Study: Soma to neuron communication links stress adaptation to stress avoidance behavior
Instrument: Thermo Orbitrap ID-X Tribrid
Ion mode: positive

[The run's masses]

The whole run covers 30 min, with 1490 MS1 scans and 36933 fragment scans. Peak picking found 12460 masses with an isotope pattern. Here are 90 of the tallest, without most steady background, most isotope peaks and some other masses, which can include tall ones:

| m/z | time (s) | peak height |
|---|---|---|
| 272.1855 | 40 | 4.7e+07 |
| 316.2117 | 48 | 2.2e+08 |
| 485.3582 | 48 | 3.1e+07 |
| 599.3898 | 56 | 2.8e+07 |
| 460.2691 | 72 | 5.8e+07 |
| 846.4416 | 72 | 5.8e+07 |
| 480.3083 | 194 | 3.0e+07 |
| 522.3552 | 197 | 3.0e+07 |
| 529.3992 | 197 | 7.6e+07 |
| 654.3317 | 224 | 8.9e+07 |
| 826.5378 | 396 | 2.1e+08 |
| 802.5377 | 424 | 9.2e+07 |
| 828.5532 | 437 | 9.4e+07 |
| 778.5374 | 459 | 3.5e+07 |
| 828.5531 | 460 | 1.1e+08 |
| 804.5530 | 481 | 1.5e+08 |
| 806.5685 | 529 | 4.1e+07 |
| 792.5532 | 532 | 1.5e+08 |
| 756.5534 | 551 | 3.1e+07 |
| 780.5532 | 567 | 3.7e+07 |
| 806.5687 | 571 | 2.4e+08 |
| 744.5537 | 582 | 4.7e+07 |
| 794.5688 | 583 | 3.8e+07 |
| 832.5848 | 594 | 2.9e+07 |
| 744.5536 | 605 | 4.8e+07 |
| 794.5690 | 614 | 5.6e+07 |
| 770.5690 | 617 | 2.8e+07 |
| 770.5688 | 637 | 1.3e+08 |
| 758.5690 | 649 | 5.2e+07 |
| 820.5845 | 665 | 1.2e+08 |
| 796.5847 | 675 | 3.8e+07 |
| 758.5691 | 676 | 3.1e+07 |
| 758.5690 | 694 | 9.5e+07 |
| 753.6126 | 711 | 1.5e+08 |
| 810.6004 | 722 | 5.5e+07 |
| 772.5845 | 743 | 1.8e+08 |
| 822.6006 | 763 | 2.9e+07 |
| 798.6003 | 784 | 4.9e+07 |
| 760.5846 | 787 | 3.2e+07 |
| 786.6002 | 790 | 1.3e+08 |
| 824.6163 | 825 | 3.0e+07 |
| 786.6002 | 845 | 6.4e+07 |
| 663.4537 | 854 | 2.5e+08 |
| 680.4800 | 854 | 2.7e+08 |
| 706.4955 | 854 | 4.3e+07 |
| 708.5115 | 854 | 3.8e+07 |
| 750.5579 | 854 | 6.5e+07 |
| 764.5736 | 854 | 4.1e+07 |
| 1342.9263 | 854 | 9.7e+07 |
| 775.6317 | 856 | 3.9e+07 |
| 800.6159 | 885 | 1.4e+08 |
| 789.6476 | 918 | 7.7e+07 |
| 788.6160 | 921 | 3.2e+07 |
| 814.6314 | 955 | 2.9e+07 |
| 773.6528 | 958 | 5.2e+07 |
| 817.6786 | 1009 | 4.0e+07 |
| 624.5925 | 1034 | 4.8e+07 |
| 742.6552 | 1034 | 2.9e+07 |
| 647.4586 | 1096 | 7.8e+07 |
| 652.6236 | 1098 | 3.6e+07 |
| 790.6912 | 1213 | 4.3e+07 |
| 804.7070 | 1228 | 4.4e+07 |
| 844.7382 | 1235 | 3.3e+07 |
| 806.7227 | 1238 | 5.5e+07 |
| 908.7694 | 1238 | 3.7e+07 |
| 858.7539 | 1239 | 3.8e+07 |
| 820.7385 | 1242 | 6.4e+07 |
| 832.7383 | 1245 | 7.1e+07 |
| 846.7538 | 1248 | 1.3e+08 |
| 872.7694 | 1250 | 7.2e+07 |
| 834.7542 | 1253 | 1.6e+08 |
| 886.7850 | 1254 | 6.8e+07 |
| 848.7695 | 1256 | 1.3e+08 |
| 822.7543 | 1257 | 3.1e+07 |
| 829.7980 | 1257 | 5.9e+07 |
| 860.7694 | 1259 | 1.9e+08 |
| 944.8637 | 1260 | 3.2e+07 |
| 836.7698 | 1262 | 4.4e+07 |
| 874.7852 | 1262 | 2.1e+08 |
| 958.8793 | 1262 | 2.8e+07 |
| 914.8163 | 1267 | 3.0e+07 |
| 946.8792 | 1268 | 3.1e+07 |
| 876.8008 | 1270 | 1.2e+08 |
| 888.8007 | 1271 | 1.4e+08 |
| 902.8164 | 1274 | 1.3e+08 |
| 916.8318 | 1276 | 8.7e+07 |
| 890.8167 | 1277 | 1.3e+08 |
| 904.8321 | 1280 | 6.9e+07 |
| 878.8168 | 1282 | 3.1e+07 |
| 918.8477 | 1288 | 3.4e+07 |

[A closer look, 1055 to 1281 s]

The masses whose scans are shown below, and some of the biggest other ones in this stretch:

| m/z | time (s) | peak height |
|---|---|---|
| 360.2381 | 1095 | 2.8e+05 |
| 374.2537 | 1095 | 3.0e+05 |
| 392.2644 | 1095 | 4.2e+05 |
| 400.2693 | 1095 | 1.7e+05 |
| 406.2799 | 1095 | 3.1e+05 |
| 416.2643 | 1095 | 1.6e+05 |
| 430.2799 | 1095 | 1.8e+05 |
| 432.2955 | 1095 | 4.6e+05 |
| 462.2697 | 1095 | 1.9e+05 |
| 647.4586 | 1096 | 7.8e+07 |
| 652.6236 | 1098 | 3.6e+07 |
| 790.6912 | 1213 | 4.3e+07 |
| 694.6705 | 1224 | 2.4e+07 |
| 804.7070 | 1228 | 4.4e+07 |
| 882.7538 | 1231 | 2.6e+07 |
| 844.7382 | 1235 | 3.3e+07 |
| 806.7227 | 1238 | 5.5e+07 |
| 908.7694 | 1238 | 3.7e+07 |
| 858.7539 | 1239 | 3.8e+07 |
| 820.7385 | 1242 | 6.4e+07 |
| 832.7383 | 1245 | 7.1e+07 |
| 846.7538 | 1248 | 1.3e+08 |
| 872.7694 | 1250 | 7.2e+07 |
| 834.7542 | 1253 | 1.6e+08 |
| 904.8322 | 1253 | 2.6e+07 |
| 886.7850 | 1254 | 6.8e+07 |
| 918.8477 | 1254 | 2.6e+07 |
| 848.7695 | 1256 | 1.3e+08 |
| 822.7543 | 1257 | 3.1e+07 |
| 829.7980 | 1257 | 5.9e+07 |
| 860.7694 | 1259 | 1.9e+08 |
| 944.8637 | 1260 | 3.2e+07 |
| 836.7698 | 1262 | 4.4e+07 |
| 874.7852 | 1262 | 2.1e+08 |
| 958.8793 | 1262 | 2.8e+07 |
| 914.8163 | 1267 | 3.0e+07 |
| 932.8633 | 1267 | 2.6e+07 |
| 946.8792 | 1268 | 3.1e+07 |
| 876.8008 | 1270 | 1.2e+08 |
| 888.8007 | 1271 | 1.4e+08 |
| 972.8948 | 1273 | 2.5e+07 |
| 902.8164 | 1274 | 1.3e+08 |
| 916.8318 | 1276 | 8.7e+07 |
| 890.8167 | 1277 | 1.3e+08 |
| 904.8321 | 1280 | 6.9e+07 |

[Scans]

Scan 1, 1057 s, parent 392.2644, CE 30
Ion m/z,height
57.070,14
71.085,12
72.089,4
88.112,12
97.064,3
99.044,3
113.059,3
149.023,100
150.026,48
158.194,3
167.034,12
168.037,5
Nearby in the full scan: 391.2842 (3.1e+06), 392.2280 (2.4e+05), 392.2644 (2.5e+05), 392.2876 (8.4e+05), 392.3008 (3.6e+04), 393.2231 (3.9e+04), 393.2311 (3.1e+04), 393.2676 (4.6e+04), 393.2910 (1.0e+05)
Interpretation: Ion formula probably C19H38NO7+. Another ion of the same compound would help confirm this. The spectrum may be mixed.

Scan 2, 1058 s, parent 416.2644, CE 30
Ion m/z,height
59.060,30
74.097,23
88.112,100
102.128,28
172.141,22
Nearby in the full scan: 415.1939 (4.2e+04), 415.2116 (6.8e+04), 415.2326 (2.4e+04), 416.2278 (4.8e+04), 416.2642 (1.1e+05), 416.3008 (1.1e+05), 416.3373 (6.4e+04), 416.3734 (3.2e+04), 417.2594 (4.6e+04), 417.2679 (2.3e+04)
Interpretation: By mass alone: 102.128 C6H16N+, 88.112 C5H14N+, 59.060 C2H7N2+. The spectrum may be mixed.

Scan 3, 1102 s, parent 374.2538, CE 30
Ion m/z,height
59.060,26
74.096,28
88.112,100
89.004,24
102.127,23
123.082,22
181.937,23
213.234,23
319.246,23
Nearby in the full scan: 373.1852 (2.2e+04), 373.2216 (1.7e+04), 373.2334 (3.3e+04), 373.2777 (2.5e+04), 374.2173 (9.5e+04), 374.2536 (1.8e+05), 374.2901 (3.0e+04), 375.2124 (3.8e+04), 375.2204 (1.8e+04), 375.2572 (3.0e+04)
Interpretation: Ion formula probably C19H36NO6+. A better scan would help confirm this.

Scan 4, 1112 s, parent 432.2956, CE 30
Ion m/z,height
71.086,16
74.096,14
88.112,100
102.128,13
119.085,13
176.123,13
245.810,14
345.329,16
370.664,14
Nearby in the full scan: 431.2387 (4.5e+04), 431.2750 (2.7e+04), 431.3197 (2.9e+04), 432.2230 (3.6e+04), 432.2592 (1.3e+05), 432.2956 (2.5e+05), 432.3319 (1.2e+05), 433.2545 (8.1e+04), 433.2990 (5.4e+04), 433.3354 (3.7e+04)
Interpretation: Assigned product ions: 88.112 C5H14N+, 74.096 C4H12N+, 71.086 C5H11+. Ion formula probably C22H42NO7+. The spectrum may be mixed.
Possible structures for C22H38O7 [M+NH4]+ (probability):
  Ascorbyl palmitate, CCCCCCCCCCCCCCCC(=O)OCC(O)C1OC(=O)C(O)=C1O: 0.14
  not listed: 0.86

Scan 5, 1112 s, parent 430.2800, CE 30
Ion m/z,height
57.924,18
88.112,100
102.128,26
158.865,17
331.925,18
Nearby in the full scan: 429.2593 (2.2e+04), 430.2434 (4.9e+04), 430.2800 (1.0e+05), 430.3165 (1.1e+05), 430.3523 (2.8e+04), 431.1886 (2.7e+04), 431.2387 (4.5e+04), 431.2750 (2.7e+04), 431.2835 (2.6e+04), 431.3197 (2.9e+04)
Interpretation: By mass alone: 102.128 C6H16N+, 88.112 C5H14N+. The spectrum may be mixed.

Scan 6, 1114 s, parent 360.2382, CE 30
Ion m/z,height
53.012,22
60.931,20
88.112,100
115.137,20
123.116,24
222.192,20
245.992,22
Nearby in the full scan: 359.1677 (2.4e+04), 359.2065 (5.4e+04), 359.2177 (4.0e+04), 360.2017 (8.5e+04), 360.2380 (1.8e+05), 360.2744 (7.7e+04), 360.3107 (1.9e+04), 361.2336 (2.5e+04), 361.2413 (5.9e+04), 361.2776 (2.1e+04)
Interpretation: Ion formula probably C18H34NO6+. A better scan would help confirm this. The spectrum may be mixed.

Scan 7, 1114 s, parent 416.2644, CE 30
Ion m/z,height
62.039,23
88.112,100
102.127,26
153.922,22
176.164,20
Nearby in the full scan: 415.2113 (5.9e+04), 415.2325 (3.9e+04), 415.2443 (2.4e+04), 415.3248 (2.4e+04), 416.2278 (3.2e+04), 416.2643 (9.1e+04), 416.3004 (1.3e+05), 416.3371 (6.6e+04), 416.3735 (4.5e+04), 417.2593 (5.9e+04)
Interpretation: By mass alone: 102.127 C6H16N+, 88.112 C5H14N+. The spectrum may be mixed.

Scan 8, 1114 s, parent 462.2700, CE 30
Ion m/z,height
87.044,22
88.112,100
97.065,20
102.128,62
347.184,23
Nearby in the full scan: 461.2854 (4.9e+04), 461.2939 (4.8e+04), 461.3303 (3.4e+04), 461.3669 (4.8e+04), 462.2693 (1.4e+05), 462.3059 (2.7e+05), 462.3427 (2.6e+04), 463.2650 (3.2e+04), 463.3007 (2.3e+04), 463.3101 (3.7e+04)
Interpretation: Formula candidates: C22H40NO9+, score 0.88. If C22H40NO9+: assigned product ions: 347.184 C20H27O5+, 97.065 C6H9O+, 87.044 C4H7O2+. The spectrum may be mixed.

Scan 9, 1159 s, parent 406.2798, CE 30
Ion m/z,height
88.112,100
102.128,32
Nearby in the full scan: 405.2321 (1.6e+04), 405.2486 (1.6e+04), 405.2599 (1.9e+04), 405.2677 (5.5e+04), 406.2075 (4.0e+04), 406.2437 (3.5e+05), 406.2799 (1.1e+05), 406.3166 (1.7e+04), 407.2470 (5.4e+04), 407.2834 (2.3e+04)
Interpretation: Ion formula probably C20H40NO7+. Another ion of the same compound would help confirm this. The spectrum may be mixed.

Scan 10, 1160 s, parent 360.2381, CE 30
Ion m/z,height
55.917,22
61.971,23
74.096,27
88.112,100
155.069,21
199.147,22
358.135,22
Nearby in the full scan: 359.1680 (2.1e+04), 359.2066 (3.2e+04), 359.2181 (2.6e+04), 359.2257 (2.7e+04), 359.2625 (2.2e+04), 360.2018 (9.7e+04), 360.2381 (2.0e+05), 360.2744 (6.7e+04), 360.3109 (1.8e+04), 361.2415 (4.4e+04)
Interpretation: Ion formula probably C18H34NO6+. Another ion of the same compound would help confirm this. The spectrum may be mixed.

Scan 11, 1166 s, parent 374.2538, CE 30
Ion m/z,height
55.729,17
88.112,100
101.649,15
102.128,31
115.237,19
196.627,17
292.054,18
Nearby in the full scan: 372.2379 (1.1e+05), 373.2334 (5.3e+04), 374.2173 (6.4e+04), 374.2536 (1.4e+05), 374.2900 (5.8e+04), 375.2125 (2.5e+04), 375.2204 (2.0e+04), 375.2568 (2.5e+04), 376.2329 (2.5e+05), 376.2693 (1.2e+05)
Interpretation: Ion formula probably C19H36NO6+. A better scan would help confirm this.

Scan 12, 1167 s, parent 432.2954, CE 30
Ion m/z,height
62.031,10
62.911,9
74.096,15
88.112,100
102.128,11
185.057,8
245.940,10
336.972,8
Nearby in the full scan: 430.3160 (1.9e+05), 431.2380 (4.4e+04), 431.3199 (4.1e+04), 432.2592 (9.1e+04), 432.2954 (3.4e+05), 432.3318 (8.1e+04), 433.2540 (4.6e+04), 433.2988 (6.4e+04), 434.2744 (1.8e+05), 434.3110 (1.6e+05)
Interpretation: Assigned ions: 102.128 C6H16N+, 88.112 C5H14N+, 74.096 C4H12N+. Ion formula probably C22H42NO7+.
Possible structures for C22H38O7 [M+NH4]+ (probability):
  Ascorbyl palmitate, CCCCCCCCCCCCCCCC(=O)OCC(O)C1OC(=O)C(O)=C1O: 0.14
  not listed: 0.86

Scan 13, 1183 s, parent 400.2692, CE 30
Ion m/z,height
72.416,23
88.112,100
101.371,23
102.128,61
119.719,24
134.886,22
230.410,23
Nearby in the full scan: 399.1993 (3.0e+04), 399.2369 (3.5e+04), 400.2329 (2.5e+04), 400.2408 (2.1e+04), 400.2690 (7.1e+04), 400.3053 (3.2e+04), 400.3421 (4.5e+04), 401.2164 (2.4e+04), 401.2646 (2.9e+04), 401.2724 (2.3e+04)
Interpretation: Ion formula probably C21H38NO6+. A better scan would help confirm this. The spectrum may be mixed.

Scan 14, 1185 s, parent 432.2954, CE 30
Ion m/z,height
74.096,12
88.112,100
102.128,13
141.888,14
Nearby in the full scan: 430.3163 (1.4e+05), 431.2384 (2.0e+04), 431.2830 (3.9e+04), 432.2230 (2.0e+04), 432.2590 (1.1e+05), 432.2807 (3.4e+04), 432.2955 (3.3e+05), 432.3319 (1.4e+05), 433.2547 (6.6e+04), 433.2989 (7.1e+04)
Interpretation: Ion formula probably C22H42NO7+. A better scan would help confirm this.

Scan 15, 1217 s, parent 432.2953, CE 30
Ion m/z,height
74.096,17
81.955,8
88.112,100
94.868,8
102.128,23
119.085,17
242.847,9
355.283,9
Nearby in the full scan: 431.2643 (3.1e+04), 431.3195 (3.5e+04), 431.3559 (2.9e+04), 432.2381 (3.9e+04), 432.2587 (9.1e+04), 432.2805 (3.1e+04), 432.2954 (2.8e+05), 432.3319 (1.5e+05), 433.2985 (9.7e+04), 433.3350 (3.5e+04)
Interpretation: Peaks explained: 102.128 C6H16N+, 88.112 C5H14N+, 74.096 C4H12N+. Ion formula probably C22H42NO7+. The spectrum may be mixed.
Possible structures for C22H38O7 [M+NH4]+ (probability):
  Ascorbyl palmitate, CCCCCCCCCCCCCCCC(=O)OCC(O)C1OC(=O)C(O)=C1O: 0.14
  not listed: 0.86

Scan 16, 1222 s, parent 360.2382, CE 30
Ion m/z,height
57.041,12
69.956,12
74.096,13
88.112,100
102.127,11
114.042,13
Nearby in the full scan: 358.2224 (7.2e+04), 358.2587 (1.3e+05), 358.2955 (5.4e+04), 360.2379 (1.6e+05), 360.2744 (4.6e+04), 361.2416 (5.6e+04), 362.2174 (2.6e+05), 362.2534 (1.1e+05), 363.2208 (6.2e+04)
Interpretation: Assigned ions: 102.127 C6H16N+, 88.112 C5H14N+, 74.096 C4H12N+. Ion formula probably C18H34NO6+.

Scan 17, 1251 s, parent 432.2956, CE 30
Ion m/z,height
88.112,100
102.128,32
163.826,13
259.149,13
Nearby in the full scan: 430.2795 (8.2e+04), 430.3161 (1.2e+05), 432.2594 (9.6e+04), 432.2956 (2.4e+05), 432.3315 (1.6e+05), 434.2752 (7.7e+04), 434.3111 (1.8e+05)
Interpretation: Ion formula probably C22H42NO7+. A better scan would help confirm this. The spectrum may be mixed.

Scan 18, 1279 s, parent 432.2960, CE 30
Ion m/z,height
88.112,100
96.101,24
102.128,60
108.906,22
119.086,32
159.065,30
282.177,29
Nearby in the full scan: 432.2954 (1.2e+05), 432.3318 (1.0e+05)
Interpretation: Ion formula probably C22H42NO7+.
Possible structures for C22H38O7 [M+NH4]+ (probability):
  Ascorbyl palmitate, CCCCCCCCCCCCCCCC(=O)OCC(O)C1OC(=O)C(O)=C1O: 0.14
  not listed: 0.86

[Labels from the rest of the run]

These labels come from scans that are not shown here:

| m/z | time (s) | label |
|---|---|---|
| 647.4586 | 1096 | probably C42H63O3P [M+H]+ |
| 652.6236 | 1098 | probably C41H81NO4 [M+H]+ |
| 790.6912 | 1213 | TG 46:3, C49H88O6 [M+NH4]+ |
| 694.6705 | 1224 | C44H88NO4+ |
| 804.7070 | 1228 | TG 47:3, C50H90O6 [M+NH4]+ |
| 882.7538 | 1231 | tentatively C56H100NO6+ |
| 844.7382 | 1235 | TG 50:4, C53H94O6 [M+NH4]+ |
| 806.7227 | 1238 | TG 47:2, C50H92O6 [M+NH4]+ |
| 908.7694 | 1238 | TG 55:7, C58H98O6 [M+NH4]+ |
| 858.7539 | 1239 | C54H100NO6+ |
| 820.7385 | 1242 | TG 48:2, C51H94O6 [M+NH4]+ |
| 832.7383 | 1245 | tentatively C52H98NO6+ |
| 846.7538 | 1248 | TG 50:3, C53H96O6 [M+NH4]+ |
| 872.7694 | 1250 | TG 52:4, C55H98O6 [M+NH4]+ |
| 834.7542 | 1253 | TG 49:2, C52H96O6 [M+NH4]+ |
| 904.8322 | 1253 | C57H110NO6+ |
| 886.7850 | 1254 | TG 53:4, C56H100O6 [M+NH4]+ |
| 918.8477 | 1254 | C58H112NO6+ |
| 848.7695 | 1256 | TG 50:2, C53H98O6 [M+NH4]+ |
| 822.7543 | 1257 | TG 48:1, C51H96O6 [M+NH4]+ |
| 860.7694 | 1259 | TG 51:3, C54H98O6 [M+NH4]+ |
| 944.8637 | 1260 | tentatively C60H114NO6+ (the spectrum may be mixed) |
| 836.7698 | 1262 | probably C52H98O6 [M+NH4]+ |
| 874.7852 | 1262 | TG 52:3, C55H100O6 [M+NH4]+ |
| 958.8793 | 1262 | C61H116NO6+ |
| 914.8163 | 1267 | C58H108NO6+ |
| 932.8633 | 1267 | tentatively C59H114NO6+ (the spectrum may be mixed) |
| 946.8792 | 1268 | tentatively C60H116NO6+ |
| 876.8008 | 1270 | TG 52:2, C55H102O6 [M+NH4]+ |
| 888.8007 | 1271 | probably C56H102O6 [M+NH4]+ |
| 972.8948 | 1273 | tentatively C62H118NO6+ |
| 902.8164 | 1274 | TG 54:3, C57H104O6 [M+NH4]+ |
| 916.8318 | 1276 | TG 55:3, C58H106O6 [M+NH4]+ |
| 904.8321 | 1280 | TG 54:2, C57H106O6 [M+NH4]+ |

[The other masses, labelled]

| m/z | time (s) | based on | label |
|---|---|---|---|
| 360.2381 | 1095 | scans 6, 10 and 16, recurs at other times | tentatively C18H34NO6+ (the spectrum may be mixed) (perhaps background, or a peak's tail) |
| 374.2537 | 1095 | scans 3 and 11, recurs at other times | tentatively C19H36NO6+ (perhaps background, or a peak's tail) |
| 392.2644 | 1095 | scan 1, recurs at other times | tentatively C19H38NO7+ (the spectrum may be mixed) (perhaps background, or a peak's tail) |
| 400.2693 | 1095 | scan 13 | tentatively C21H38NO6+ (the spectrum may be mixed) |
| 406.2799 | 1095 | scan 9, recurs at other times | tentatively C20H40NO7+ (the spectrum may be mixed) (perhaps background, or a peak's tail) |
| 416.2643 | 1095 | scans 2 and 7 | not assigned |
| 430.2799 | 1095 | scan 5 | not assigned |
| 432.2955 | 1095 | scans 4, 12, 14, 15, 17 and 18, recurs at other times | tentatively C22H42NO7+ (the spectrum may be mixed) (perhaps background, or a peak's tail) |
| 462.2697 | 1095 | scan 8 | not assigned |
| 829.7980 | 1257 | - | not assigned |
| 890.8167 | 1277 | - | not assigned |